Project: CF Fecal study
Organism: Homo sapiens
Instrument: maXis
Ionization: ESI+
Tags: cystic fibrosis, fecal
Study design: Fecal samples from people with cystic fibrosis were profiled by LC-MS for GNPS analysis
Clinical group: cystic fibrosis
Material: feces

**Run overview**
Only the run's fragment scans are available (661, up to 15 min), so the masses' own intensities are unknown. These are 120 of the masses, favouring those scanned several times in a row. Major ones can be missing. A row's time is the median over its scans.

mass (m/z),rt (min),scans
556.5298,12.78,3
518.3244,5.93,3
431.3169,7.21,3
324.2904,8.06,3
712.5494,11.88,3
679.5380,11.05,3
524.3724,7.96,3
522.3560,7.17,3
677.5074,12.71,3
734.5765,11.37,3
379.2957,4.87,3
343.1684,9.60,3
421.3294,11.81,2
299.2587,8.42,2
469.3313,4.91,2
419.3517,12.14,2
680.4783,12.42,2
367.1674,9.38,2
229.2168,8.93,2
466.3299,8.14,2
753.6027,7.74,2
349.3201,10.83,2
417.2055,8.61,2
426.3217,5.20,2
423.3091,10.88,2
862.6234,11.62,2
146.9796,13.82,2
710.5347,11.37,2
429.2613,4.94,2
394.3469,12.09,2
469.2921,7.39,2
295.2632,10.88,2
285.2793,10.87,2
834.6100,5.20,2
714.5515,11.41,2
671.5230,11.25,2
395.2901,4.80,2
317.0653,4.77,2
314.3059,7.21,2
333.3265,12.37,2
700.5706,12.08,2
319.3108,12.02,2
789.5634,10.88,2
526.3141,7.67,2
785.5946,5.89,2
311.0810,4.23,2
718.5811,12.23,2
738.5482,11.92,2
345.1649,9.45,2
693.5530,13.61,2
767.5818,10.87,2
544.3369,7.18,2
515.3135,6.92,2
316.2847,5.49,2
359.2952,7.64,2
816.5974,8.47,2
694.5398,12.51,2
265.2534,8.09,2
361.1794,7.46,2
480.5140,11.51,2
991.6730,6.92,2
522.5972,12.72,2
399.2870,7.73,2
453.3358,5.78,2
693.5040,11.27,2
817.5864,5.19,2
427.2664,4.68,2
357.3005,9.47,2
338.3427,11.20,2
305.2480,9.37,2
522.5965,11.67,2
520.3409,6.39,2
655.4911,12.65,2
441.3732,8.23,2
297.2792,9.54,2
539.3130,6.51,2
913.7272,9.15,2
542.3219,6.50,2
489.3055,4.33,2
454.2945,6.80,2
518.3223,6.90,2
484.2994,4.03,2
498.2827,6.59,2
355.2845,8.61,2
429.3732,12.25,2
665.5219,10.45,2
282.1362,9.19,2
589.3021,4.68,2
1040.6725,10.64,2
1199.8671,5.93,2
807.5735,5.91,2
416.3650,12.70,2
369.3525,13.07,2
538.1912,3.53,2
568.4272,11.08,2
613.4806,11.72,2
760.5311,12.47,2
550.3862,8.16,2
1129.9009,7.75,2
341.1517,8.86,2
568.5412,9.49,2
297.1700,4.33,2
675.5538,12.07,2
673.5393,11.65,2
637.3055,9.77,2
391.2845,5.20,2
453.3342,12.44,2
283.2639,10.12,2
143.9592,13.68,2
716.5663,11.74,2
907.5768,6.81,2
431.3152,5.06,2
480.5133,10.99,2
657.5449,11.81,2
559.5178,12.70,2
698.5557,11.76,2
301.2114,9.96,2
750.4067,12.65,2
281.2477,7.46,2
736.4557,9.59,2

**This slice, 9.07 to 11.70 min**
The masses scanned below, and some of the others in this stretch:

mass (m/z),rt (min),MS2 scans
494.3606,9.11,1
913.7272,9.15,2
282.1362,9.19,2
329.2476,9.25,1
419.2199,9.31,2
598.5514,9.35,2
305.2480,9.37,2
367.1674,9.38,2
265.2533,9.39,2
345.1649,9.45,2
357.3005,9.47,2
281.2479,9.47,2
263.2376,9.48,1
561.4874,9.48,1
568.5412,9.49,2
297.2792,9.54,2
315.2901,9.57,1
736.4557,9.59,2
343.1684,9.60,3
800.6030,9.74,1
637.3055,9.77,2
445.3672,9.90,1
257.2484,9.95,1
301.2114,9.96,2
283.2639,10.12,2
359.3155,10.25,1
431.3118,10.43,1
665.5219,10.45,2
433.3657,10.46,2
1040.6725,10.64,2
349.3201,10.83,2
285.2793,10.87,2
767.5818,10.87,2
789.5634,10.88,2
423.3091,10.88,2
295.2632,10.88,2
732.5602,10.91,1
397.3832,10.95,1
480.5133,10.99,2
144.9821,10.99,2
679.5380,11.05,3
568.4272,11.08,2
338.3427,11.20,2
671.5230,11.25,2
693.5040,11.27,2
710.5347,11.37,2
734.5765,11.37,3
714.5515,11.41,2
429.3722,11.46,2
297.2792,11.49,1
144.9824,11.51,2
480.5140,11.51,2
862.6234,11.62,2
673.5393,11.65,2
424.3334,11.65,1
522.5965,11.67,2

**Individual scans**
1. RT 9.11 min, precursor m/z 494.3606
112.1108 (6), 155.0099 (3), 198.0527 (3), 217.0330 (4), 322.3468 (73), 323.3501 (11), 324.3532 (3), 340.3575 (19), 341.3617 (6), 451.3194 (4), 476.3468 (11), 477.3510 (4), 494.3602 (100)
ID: LPE O-20:1, C25H52NO6P, [M+H]+ (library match). (ether lysophosphatidylethanolamine)

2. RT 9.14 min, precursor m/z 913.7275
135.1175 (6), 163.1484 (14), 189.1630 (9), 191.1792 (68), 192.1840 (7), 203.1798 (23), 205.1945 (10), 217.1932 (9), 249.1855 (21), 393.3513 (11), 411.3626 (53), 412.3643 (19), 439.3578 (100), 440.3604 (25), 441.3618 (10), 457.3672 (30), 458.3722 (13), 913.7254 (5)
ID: Composition C60H97O6+; not identified further.

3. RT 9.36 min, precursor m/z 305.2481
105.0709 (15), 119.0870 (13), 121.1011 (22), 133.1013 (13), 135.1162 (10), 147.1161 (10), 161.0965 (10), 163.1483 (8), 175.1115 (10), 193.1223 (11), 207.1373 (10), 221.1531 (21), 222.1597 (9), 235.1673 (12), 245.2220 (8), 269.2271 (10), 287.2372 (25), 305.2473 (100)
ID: Composition C20H33O2+; not identified further.

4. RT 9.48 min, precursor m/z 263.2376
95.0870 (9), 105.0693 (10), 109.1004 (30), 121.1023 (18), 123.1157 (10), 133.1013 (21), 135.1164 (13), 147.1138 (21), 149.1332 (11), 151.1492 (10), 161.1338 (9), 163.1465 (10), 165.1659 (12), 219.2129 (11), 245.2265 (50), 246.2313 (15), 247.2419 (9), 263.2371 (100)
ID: Precursor loses H2O to 245.2265. Composition C18H31O+; not identified further. A better scan would help confirm this.

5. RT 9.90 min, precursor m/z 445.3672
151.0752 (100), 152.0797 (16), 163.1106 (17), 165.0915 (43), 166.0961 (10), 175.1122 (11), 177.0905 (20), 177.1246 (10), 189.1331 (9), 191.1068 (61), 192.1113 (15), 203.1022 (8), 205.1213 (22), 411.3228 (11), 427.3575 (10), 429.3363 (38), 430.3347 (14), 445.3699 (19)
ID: C29H49O3+; most likely C29H48O3 as [M+H]+. No structure assigned. Likely class: Prenol lipids.

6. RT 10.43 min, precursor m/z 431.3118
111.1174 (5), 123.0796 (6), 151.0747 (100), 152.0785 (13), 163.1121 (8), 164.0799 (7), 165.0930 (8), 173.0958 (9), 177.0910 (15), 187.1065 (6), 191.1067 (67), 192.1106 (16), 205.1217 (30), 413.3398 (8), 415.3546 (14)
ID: Tentative composition C22H43N2O6+. The call may need more than this one scan.
Ranked candidates for C22H42N2O6 [M+H]+: N-3-hydroxy-13-methyl-hexadecanoyl glycyl-serine, CC(C)CCCCCCCCCCCC(O)CC(=O)NCC(=O)NC(CO)C(=O)O (0.11) | something else (0.89)

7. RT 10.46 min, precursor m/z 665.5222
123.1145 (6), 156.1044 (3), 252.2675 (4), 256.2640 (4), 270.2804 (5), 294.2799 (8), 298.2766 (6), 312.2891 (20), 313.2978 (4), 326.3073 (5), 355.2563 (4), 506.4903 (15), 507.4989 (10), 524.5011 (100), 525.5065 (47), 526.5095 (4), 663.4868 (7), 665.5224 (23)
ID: C35H74N2O7P+; most likely C35H73N2O7P as [M+H]+. No structure assigned. Likely class: Organic phosphoric acids and derivatives.

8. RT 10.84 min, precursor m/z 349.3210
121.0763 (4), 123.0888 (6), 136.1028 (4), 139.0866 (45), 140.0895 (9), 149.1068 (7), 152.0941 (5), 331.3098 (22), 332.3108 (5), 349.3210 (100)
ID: Ion C22H41N2O+; neutral C22H40N2O, RDBE 4; structure open.

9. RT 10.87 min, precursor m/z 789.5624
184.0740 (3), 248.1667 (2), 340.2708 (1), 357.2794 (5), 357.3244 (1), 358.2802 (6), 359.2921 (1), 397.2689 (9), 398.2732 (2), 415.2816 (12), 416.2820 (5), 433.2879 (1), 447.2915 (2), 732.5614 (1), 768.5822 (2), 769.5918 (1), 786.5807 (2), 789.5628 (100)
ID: Likely CC(CCC(=O)O)C1CCC2C3C(O)CC4CC(OC(=O)CCC(C)C5CCC6C7CCC8CC(O)CCC8(C)C7CC(O)C56C)CCC4(C)C3CCC12C or a close isomer (C48H78O7, [M+Na]+). Likely class: Steroids and steroid derivatives. This ion alone may not settle the call.

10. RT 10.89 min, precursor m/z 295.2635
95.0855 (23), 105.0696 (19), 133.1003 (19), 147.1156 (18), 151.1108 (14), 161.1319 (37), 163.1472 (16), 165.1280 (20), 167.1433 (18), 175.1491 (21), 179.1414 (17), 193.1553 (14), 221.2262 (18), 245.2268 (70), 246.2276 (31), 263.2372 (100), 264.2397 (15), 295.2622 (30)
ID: Precursor loses CH4O to 263.2372. C19H35O2+; most likely C19H34O2 as [M+H]+. No structure assigned. Likely class: Fatty Acyls.

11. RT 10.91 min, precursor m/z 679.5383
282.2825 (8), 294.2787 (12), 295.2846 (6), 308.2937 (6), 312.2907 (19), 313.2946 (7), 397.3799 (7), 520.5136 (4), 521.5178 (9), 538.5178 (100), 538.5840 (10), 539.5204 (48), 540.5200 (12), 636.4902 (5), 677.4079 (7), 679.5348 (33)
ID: Precursor loses C2H8NO4P to 538.5178. A weak lead: PE-Cer 34:0;O3, C36H75N2O7P, [M+H]+.

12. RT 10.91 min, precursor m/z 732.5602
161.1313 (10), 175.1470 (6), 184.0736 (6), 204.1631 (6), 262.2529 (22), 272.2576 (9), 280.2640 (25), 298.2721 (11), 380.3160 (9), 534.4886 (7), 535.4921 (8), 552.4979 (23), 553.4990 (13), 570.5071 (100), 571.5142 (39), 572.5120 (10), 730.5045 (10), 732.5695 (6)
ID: C40H78NO10+; most likely C40H77NO10 as [M+H]+. No structure assigned. Likely class: Sphingolipids.

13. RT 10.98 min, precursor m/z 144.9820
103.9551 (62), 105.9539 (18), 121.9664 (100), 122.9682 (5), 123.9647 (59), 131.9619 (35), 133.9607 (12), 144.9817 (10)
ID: Reads as inorganic or metal-containing ion.

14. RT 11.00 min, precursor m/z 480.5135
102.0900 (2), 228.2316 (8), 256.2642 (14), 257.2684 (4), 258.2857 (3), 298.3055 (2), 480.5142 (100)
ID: C32H66NO+; most likely C32H65NO as [M+H]+. No structure assigned.
Ranked candidates for C32H65NO [M+H]+: N-octadecyltetradecanamide, CCCCCCCCCCCCCCCCCCNC(=O)CCCCCCCCCCCCC (0.46) | N-hexadecylhexadecanamide, CCCCCCCCCCCCCCCCNC(=O)CCCCCCCCCCCCCCC (0.16) | something else (0.38)

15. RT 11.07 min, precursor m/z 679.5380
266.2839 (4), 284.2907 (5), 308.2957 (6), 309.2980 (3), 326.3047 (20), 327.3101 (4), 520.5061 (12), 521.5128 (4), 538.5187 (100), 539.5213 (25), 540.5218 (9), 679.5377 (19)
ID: Precursor loses C2H8NO4P to 538.5187. A weak lead: PE-Cer 34:0;O3, C36H75N2O7P, [M+H]+.

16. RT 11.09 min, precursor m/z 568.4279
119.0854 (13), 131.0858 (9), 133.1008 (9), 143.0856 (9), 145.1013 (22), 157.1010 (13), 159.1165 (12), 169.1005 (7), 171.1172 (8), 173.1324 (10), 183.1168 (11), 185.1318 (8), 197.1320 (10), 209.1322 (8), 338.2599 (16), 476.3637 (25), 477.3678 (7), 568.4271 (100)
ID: Fragments with one fitting formula: 173.1324 C13H17+, 159.1165 C12H15+, 157.1010 C12H13+, 145.1013 C11H13+, 119.0854 C9H11+. Formula candidates: C36H59NO2P+, score 0.11. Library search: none.

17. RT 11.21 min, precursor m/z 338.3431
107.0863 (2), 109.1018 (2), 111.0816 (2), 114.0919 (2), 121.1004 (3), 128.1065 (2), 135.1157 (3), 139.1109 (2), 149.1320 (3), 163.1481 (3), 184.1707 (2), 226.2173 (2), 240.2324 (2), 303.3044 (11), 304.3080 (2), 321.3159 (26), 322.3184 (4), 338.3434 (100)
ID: Composition C22H44NO+; not identified further. Likely class: Fatty Acyls.

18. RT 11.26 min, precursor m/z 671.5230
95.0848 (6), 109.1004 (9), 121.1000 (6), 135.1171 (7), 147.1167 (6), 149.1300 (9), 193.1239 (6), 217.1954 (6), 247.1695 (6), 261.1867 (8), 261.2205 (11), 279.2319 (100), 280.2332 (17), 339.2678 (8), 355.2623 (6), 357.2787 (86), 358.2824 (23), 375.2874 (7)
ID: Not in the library, but it fragments like *OC1CCC2(C)C(C1)CC(O)C1C2CC(O)C2(C)C(C(C)CCC(=O)O)CCC12 with * = one 18:3 acyl chain offset by +2.0157 = +H2. Likely C42H70O6, observed as [M+H]+. The formula is firmer than the structure.

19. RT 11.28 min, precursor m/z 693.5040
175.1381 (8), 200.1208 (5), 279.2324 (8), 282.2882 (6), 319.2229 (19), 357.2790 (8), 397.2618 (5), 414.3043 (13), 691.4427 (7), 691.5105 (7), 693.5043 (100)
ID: Comes out with scan 18, and together they fit one molecule, C42H70O6, as [M+H]+ there and [M+Na]+ here. The ion is then C42H70NaO6+.

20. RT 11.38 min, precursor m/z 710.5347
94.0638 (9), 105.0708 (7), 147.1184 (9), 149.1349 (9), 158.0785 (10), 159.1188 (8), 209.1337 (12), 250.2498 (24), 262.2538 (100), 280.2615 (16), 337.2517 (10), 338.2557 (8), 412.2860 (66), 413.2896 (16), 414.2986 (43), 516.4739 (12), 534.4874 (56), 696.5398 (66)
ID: C44H72NO6+; most likely C44H71NO6 as [M+H]+. No structure assigned. Likely class: Steroids and steroid derivatives. A better scan would help confirm this.
Ranked candidates for C44H71NO6 [M+H]+: CCCCCC=CCC=CCC=CCCCCC(=O)OC1CCC2(C)C(CCC3C2CC(O)C2(C)C(C(C)CCC(=O)NCC(=O)O)CCC32)C1 (in silico) (0.13) | something else (0.87)

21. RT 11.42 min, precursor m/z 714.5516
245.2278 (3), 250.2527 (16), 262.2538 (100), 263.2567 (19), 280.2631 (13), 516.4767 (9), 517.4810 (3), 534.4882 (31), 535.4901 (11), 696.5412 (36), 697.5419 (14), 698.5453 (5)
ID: Precursor loses H2O to 696.5412, C6H12O6 to 534.4882. A weak lead: HexCer 34:2;O3, C40H75NO9, [M+H]+.

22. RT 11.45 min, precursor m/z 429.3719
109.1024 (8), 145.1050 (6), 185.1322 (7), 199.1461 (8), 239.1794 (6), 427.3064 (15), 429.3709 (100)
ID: Composition C29H49O2+; not identified further. A better scan would help confirm this.

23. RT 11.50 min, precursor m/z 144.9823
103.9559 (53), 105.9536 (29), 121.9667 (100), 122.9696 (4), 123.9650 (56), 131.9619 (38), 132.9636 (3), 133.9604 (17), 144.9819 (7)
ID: Reads as inorganic or metal-containing ion.

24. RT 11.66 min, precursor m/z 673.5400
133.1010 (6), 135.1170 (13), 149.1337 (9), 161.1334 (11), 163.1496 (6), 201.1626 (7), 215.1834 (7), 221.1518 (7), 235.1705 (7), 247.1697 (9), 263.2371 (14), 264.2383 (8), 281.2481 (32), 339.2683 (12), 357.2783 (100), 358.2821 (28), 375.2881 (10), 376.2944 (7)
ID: Likely CCCCCCCCC=CCCCCCCCC(=O)OC1CCC2(C)C(C1)CC(O)C1C2CC(O)C2(C)C(C(C)CCC(=O)O)CCC12 or a close isomer (C42H72O6, [M+H]+). Likely class: Steroids and steroid derivatives.

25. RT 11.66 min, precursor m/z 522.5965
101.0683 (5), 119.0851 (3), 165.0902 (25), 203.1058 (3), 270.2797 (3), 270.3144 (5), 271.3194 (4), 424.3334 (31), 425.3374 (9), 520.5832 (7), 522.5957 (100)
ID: Composition C36H76N+; not identified further. A better scan would help confirm this.

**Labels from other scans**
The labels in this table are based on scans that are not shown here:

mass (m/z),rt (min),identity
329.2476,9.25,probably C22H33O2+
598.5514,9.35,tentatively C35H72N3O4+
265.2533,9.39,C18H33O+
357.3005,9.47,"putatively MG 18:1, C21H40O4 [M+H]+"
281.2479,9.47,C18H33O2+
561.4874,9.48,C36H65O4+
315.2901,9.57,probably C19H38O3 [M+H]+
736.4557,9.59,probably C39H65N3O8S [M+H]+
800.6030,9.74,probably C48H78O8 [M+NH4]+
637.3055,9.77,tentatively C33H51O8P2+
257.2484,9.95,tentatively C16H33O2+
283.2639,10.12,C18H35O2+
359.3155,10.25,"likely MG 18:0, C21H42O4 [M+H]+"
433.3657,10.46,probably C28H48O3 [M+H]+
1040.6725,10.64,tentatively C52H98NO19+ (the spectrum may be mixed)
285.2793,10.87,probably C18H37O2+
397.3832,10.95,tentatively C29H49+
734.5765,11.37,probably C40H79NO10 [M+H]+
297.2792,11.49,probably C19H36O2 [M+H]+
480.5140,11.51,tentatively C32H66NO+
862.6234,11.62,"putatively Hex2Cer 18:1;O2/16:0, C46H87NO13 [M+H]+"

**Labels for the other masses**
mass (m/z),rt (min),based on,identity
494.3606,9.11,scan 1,"putatively LPE O-20:1, C25H52NO6P [M+H]+"
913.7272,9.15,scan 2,C60H97O6+
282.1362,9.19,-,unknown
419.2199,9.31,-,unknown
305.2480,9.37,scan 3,C20H33O2+
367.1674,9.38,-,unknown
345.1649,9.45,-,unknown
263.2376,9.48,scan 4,probably C18H31O+
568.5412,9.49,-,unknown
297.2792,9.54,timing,probably [M+H-H2O]+ of the molecule that gives 315.2901 (C19H38O3)
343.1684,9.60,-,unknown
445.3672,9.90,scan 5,probably C29H48O3 [M+H]+
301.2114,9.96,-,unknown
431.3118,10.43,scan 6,tentatively C22H43N2O6+
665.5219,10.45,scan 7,probably C35H73N2O7P [M+H]+
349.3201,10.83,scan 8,C22H41N2O+
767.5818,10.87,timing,probably [M+H]+ of the molecule that gives 789.5634 (C48H78O7)
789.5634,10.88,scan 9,"likely CC(CCC(=O)O)C1CCC2C3C(O)CC4CC(OC(=O)CCC(C)C5CCC6C7CCC8CC(O)CCC8(C)C7CC(O)C56C)CCC4(C)C3CCC12C or an isomer, C48H78O7 [M+Na]+"
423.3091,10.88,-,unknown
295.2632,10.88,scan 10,probably C19H34O2 [M+H]+
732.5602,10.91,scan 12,probably C40H77NO10 [M+H]+
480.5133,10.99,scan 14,probably C32H65NO [M+H]+
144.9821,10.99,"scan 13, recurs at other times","probably an inorganic or metal-containing ion (perhaps background, or a peak's tail)"
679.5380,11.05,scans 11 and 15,"tentatively PE-Cer 34:0;O3, C36H75N2O7P [M+H]+"
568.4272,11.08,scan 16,unknown
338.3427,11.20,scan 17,C22H44NO+
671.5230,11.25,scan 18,probably C42H70O6 [M+H]+
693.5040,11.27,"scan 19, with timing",probably [M+Na]+ of the molecule that gives 671.5230 (C42H70O6)
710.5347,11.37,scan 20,probably C44H71NO6 [M+H]+
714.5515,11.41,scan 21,"tentatively HexCer 34:2;O3, C40H75NO9 [M+H]+"
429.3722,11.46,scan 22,probably C29H49O2+
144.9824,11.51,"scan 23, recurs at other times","probably an inorganic or metal-containing ion (perhaps background, or a peak's tail)"
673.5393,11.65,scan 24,"likely CCCCCCCCC=CCCCCCCCC(=O)OC1CCC2(C)C(C1)CC(O)C1C2CC(O)C2(C)C(C(C)CCC(=O)O)CCC12 or an isomer, C42H72O6 [M+H]+"
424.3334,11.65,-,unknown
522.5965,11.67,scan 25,probably C36H76N+

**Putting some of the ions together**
- At 9.57 min, 2 masses probably come from one molecule, C19H38O3: 315.2901 [M+H]+ and 297.2792 [M+H-H2O]+.
- At 10.88 min, 2 masses probably come from one molecule, likely CC(CCC(=O)O)C1CCC2C3C(O)CC4CC(OC(=O)CCC(C)C5CCC6C7CCC8CC(O)CCC8(C)C7CC(O)C56C)CCC4(C)C3CCC12C or an isomer (C48H78O7): 789.5634 [M+Na]+ and 767.5818 [M+H]+.
- At 11.25 min, 2 masses probably come from one molecule, C42H70O6: 671.5230 [M+H]+ and 693.5040 [M+Na]+.